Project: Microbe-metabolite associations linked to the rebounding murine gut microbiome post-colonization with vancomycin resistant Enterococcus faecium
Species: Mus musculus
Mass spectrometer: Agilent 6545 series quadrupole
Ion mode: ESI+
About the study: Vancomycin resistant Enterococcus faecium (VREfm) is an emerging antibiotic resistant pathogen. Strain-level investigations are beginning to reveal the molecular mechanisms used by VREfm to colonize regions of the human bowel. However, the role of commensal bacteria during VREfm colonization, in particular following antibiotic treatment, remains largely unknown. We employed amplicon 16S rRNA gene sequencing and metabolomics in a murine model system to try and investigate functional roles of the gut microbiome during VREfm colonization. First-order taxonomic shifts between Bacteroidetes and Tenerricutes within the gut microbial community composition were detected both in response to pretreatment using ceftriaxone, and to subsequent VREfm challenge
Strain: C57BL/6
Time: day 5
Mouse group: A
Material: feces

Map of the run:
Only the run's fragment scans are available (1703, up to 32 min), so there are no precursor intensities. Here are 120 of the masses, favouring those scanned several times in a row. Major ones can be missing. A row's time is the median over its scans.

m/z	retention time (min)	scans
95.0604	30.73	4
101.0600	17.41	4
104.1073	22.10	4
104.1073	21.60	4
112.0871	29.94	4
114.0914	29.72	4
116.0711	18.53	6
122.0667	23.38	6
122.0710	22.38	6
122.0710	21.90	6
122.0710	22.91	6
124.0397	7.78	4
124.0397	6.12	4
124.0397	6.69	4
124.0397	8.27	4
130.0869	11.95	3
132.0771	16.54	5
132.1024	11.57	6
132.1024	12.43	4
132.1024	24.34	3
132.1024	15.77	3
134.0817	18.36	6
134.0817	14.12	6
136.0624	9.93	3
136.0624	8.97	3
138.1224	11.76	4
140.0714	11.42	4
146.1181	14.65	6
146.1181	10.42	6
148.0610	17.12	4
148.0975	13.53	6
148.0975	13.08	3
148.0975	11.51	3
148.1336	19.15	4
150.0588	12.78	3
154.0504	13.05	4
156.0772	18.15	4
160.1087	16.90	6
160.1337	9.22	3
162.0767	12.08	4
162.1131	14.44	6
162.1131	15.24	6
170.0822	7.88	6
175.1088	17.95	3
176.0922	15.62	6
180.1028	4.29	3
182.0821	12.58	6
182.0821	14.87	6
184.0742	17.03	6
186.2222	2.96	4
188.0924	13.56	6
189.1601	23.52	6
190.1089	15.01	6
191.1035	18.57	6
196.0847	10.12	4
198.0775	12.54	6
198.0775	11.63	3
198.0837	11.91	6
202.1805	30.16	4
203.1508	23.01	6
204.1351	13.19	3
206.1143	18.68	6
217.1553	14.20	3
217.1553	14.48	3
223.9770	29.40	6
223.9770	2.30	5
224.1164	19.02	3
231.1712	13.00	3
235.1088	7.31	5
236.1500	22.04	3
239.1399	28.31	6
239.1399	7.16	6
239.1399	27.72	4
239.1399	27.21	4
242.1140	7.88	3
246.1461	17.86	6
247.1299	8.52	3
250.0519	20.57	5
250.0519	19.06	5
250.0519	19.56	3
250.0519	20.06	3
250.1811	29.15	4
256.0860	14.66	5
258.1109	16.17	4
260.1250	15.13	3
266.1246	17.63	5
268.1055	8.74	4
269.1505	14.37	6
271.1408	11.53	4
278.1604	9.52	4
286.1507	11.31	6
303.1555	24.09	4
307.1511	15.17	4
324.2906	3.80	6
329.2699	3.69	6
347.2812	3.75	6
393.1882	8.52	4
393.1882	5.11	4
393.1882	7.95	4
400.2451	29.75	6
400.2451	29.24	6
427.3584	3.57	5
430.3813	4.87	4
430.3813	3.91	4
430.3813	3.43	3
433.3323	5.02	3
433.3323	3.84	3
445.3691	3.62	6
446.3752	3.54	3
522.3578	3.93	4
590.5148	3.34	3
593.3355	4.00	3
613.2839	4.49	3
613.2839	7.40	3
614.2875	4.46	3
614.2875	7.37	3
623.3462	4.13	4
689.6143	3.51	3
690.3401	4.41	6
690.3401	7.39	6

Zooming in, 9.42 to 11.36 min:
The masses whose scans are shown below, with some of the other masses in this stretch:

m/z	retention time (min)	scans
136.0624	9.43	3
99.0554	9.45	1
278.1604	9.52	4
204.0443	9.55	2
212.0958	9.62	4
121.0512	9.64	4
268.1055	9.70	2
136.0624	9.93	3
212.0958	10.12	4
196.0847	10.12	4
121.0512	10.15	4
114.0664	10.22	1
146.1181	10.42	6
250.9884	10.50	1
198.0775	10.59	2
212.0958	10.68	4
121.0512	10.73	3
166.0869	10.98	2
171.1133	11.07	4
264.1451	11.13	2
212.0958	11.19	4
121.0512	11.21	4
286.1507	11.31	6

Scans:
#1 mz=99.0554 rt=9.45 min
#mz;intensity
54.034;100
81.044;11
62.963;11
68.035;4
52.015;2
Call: Assigned ions: 81.044 C4H5N2+, 54.034 C3H4N+. C4H7N2O+; most likely C4H6N2O as [M+H]+. No structure assigned. Confidence 0.95.
Possible structures for C4H6N2O [M+H]+ (probability): 1H-imidazol-5-ylmethanol, OCc1cnc[nH]1 (0.46); 2H-imidazol-2-ylmethanol, OCC1N=CC=N1 (0.03); not listed (0.51)

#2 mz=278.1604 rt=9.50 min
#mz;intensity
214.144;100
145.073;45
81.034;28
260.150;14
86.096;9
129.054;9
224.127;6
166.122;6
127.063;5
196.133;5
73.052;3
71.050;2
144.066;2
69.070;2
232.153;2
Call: Fragments: 214.144 C11H20NO3+, 81.034 C5H5O+. C12H24NO6+; most likely C12H23NO6 as [M+H]+. No structure assigned. Confidence 0.96. Likely class: Carboxylic acids and derivatives.

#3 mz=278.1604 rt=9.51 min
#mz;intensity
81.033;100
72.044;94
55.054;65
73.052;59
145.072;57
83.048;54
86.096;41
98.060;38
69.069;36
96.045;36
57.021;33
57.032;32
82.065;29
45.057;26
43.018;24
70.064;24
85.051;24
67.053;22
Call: C12H24NO6+; most likely C12H23NO6 as [M+H]+. No structure assigned. Confidence 0.92. Likely class: Carboxylic acids and derivatives. A better scan would help confirm this.

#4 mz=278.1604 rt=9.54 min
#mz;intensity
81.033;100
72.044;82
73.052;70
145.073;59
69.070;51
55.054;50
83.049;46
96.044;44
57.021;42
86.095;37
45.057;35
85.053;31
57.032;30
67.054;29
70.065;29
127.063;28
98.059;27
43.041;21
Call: C12H24NO6+; most likely C12H23NO6 as [M+H]+. No structure assigned. Confidence 0.92. Likely class: Carboxylic acids and derivatives. A better scan would help confirm this.

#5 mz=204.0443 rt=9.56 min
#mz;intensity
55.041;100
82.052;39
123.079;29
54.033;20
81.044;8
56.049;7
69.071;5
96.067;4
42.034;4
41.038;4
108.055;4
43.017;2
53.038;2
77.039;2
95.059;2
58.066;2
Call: Formula candidates: C6H10N3O3S+, score 0.78. If right, neutral C6H9N3O3S, [M+H]+. If C6H10N3O3S+: fragment formulas: 81.044 C4H5N2+, 54.033 C3H4N+. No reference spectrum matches.

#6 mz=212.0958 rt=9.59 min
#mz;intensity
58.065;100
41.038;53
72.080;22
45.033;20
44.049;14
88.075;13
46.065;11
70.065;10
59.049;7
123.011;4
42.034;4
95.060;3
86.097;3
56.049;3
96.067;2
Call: Assigned product ions: 72.080 C4H10N+, 58.065 C3H8N+, 41.038 C3H5+. Likely C[N+](C)(CCO)CCCS(=O)(=O)[O-] (C7H18NO4S, [M]+). Confidence 0.81. Likely class: Organic sulfonic acids and derivatives.
Possible structures for C7H17NO4S [M]+ (probability): C[N+](C)(CCO)CCCS(=O)(=O)[O-] (0.81); not listed (0.19)

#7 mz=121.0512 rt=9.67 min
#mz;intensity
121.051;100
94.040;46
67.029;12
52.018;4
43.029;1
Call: Mass differences fit HCN to 94.040. Fragment formulas: 94.040 C4H4N3+, 67.029 C3H3N2+. Likely Purine, c1ncc2nc[nH]c2n1 (C5H4N4, [M+H]+). Confidence 0.86.
Possible structures for C5H4N4 [M+H]+ (probability): Purine, c1ncc2nc[nH]c2n1 (0.86); not listed (0.14)

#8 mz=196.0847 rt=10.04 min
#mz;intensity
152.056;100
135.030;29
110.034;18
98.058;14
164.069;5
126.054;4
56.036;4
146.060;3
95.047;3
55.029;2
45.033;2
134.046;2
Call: Fragment formulas: 152.056 C5H6N5O+, 135.030 C5H3N4O+, 110.034 C4H4N3O+. C7H10N5O2+; most likely C7H9N5O2 as [M+H]+. No structure assigned. Confidence 0.79.

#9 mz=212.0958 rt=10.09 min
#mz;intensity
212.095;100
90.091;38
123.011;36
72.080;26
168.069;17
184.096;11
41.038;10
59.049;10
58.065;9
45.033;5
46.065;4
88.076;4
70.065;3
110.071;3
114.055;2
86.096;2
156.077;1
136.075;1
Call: Fragment formulas: 168.069 C5H14NO3S+, 123.011 C3H7O3S+, 90.091 C4H12NO+, 72.080 C4H10N+. Composition C7H18NO4S+; not identified further. Confidence 1.00. Likely class: Organic sulfonic acids and derivatives.

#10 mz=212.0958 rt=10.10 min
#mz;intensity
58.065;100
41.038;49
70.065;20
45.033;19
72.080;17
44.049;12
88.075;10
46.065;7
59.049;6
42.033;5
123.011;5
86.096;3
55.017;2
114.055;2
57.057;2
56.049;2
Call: Fragment formulas: 58.065 C3H8N+, 41.038 C3H5+. Likely C[N+](C)(CCO)CCCS(=O)(=O)[O-] (C7H18NO4S, [M]+). Confidence 0.81. Likely class: Organic sulfonic acids and derivatives.
Possible structures for C7H17NO4S [M]+ (probability): C[N+](C)(CCO)CCCS(=O)(=O)[O-] (0.81); not listed (0.19)

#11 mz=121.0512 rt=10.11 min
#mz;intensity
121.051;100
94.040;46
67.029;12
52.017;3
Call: Mass differences fit HCN to 94.040. Peaks explained: 94.040 C4H4N3+, 67.029 C3H3N2+, 52.017 C3H2N+. Likely Purine, c1ncc2nc[nH]c2n1 (C5H4N4, [M+H]+). Confidence 0.86.
Possible structures for C5H4N4 [M+H]+ (probability): Purine, c1ncc2nc[nH]c2n1 (0.86); not listed (0.14)

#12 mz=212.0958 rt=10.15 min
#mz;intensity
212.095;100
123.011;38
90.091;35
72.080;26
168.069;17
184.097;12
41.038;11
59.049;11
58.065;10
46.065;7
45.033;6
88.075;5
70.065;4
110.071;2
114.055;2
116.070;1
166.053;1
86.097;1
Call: Composition C7H18NO4S+; not identified further. Confidence 1.00. Likely class: Organic sulfonic acids and derivatives.

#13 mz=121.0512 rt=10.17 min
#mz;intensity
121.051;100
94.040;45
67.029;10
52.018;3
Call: Mass differences fit HCN to 94.040. Assigned ions: 94.040 C4H4N3+, 67.029 C3H3N2+. Likely Purine, c1ncc2nc[nH]c2n1 (C5H4N4, [M+H]+). Confidence 0.86.
Possible structures for C5H4N4 [M+H]+ (probability): Purine, c1ncc2nc[nH]c2n1 (0.86); not listed (0.14)

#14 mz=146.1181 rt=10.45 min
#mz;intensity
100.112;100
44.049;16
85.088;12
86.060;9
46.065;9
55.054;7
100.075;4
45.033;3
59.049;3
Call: Assigned product ions: 100.112 C6H14N+, 100.075 C5H10NO+, 86.060 C4H8NO+, 55.054 C4H7+, 46.065 C2H8N+, 44.049 C2H6N+. Composition C7H16NO2+; not identified further. Confidence 1.00. Likely class: Carboxylic acids and derivatives.

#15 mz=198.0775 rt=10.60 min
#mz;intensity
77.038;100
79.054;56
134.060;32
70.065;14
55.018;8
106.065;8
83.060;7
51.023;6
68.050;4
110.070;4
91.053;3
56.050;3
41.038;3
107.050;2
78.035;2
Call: Mass differences fit CH2O2 + H2O to 134.060. Assigned product ions: 79.054 C6H7+, 77.038 C6H5+. C9H12NO4+; most likely C9H11NO4 as [M+H]+. No structure assigned. Confidence 0.81.
Possible structures for C9H11NO4 [M+H]+ (probability): dopa, NC(Cc1ccc(O)c(O)c1)C(=O)O (0.21); not listed (0.79)

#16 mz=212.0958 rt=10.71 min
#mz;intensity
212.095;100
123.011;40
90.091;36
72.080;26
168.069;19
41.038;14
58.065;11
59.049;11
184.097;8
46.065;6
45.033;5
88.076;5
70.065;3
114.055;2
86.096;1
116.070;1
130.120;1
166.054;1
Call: Assigned product ions: 168.069 C5H14NO3S+, 123.011 C3H7O3S+, 90.091 C4H12NO+, 72.080 C4H10N+, 58.065 C3H8N+, 41.038 C3H5+. Composition C7H18NO4S+; not identified further. Confidence 1.00. Likely class: Organic sulfonic acids and derivatives.

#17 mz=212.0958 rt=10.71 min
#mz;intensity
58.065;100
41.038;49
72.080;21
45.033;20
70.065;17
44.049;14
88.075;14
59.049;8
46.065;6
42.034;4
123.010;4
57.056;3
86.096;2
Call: Fragments: 58.065 C3H8N+, 41.038 C3H5+. Likely C[N+](C)(CCO)CCCS(=O)(=O)[O-] (C7H18NO4S, [M]+). Confidence 0.81. Likely class: Organic sulfonic acids and derivatives.
Possible structures for C7H17NO4S [M]+ (probability): C[N+](C)(CCO)CCCS(=O)(=O)[O-] (0.81); not listed (0.19)

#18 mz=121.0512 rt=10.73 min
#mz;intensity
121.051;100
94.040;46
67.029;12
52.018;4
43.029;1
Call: Mass differences fit HCN to 94.040. Fragments: 94.040 C4H4N3+, 67.029 C3H3N2+, 52.018 C3H2N+. Likely Purine, c1ncc2nc[nH]c2n1 (C5H4N4, [M+H]+). Confidence 0.86.
Possible structures for C5H4N4 [M+H]+ (probability): Purine, c1ncc2nc[nH]c2n1 (0.86); not listed (0.14)

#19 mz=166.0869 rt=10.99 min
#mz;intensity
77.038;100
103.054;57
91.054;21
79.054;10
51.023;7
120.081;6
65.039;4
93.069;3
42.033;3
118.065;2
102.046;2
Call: Diagnostic: 77.038 phenyl. Putatively Phenylalanine (C9H11NO2, [M+H]+): c1ccc(CC(N)C(=O)O)cc1. (Organic acids and derivatives > Carboxylic acids and derivatives)

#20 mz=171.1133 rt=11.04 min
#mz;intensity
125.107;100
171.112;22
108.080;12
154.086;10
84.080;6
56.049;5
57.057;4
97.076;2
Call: Mass differences fit NH3 to 154.086, CH2O2 to 125.107. Assigned product ions: 125.107 C7H13N2+, 108.080 C7H10N+. C8H15N2O2+; most likely C8H14N2O2 as [M+H]+. No structure assigned. Confidence 0.90. Likely class: Carboxylic acids and derivatives.

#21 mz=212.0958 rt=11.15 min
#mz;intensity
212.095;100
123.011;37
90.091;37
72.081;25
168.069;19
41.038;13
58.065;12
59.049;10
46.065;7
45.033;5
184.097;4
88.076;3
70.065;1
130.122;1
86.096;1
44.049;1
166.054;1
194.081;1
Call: Assigned product ions: 123.011 C3H7O3S+, 90.091 C4H12NO+, 72.081 C4H10N+. Composition C7H18NO4S+; not identified further. Confidence 1.00. Likely class: Organic sulfonic acids and derivatives.

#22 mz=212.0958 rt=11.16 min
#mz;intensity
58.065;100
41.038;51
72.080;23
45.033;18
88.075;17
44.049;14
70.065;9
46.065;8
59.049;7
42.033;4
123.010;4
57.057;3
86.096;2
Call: Fragments: 88.075 C4H10NO+, 72.080 C4H10N+, 58.065 C3H8N+, 45.033 C2H5O+, 44.049 C2H6N+, 41.038 C3H5+. Likely C[N+](C)(CCO)CCCS(=O)(=O)[O-] (C7H18NO4S, [M]+). Confidence 0.81. Likely class: Organic sulfonic acids and derivatives.
Possible structures for C7H17NO4S [M]+ (probability): C[N+](C)(CCO)CCCS(=O)(=O)[O-] (0.81); not listed (0.19)

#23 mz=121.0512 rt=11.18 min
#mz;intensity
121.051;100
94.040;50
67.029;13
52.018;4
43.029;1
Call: Mass differences fit HCN to 94.040. Peaks explained: 94.040 C4H4N3+, 67.029 C3H3N2+. Likely Purine, c1ncc2nc[nH]c2n1 (C5H4N4, [M+H]+). Confidence 0.86.
Possible structures for C5H4N4 [M+H]+ (probability): Purine, c1ncc2nc[nH]c2n1 (0.86); not listed (0.14)

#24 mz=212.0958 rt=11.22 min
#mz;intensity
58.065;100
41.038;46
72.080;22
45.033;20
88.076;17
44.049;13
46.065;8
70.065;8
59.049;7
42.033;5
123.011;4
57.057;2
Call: Fragments: 72.080 C4H10N+, 58.065 C3H8N+, 41.038 C3H5+. Likely C[N+](C)(CCO)CCCS(=O)(=O)[O-] (C7H18NO4S, [M]+). Confidence 0.81. Likely class: Organic sulfonic acids and derivatives.
Possible structures for C7H17NO4S [M]+ (probability): C[N+](C)(CCO)CCCS(=O)(=O)[O-] (0.81); not listed (0.19)

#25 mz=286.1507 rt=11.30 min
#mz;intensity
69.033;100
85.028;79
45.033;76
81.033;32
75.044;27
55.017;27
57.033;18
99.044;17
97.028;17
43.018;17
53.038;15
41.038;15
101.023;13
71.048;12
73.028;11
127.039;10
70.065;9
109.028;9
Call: Fragment formulas: 85.028 C4H5O2+, 69.033 C4H5O+. C10H24NO8+; most likely C10H20O8 as [M+NH4]+. No structure assigned. Confidence 0.90.

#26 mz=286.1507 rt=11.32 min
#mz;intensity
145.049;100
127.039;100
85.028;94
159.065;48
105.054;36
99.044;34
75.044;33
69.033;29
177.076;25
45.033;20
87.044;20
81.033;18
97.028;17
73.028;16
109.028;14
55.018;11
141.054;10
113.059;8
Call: Assigned ions: 145.049 C6H9O4+, 127.039 C6H7O3+. C10H24NO8+; most likely C10H20O8 as [M+NH4]+. No structure assigned. Confidence 0.95.
Possible structures for C10H20O8 [M+NH4]+ (probability): COC1C(CO)OC(OCC(O)CO)C(O)C1O (0.07); COCC1OC(OCC(O)CO)C(O)C(O)C1O (in silico) (0.05); COC1C(O)C(CO)OC(OCC(O)CO)C1O (0.05); not listed (0.83)

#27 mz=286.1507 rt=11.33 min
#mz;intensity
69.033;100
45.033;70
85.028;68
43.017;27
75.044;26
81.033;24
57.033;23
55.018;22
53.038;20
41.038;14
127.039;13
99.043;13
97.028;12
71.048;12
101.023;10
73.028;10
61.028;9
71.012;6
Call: Fragments: 85.028 C4H5O2+, 81.033 C5H5O+, 75.044 C3H7O2+, 69.033 C4H5O+, 45.033 C2H5O+, 43.017 C2H3O+. C10H24NO8+; most likely C10H20O8 as [M+NH4]+. No structure assigned. Confidence 0.90.

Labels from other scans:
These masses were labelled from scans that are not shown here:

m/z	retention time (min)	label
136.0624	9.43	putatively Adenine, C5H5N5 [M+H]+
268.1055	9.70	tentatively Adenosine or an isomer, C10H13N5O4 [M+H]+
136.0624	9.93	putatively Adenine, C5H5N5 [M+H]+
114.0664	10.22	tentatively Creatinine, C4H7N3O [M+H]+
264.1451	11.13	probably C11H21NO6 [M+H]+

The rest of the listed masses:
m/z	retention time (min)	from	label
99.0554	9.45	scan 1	probably C4H6N2O [M+H]+
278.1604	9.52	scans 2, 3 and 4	probably C12H23NO6 [M+H]+
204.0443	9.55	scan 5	unknown
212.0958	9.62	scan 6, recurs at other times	likely C[N+](C)(CCO)CCCS(=O)(=O)[O-], C7H18NO4S [M]+, usually a lab contaminant (perhaps background, or a peak's tail)
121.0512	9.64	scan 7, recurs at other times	likely Purine, C5H4N4 [M+H]+ (perhaps background, or a peak's tail)
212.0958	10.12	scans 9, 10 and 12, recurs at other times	likely C[N+](C)(CCO)CCCS(=O)(=O)[O-], C7H18NO4S [M]+, usually a lab contaminant (perhaps background, or a peak's tail)
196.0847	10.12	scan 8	probably C7H9N5O2 [M+H]+
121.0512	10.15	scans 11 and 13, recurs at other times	likely Purine, C5H4N4 [M+H]+ (perhaps background, or a peak's tail)
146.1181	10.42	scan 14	C7H16NO2+
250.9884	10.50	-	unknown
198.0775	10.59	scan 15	probably C9H11NO4 [M+H]+
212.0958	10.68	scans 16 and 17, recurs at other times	likely C[N+](C)(CCO)CCCS(=O)(=O)[O-], C7H18NO4S [M]+, usually a lab contaminant (perhaps background, or a peak's tail)
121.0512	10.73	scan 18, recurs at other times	likely Purine, C5H4N4 [M+H]+ (perhaps background, or a peak's tail)
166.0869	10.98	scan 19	putatively Phenylalanine, C9H11NO2 [M+H]+
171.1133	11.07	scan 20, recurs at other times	probably C8H14N2O2 [M+H]+ (perhaps background, or a peak's tail)
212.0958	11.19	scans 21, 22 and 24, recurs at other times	likely C[N+](C)(CCO)CCCS(=O)(=O)[O-], C7H18NO4S [M]+, usually a lab contaminant (perhaps background, or a peak's tail)
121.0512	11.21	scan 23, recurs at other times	likely Purine, C5H4N4 [M+H]+ (perhaps background, or a peak's tail)
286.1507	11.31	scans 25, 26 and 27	probably C10H20O8 [M+NH4]+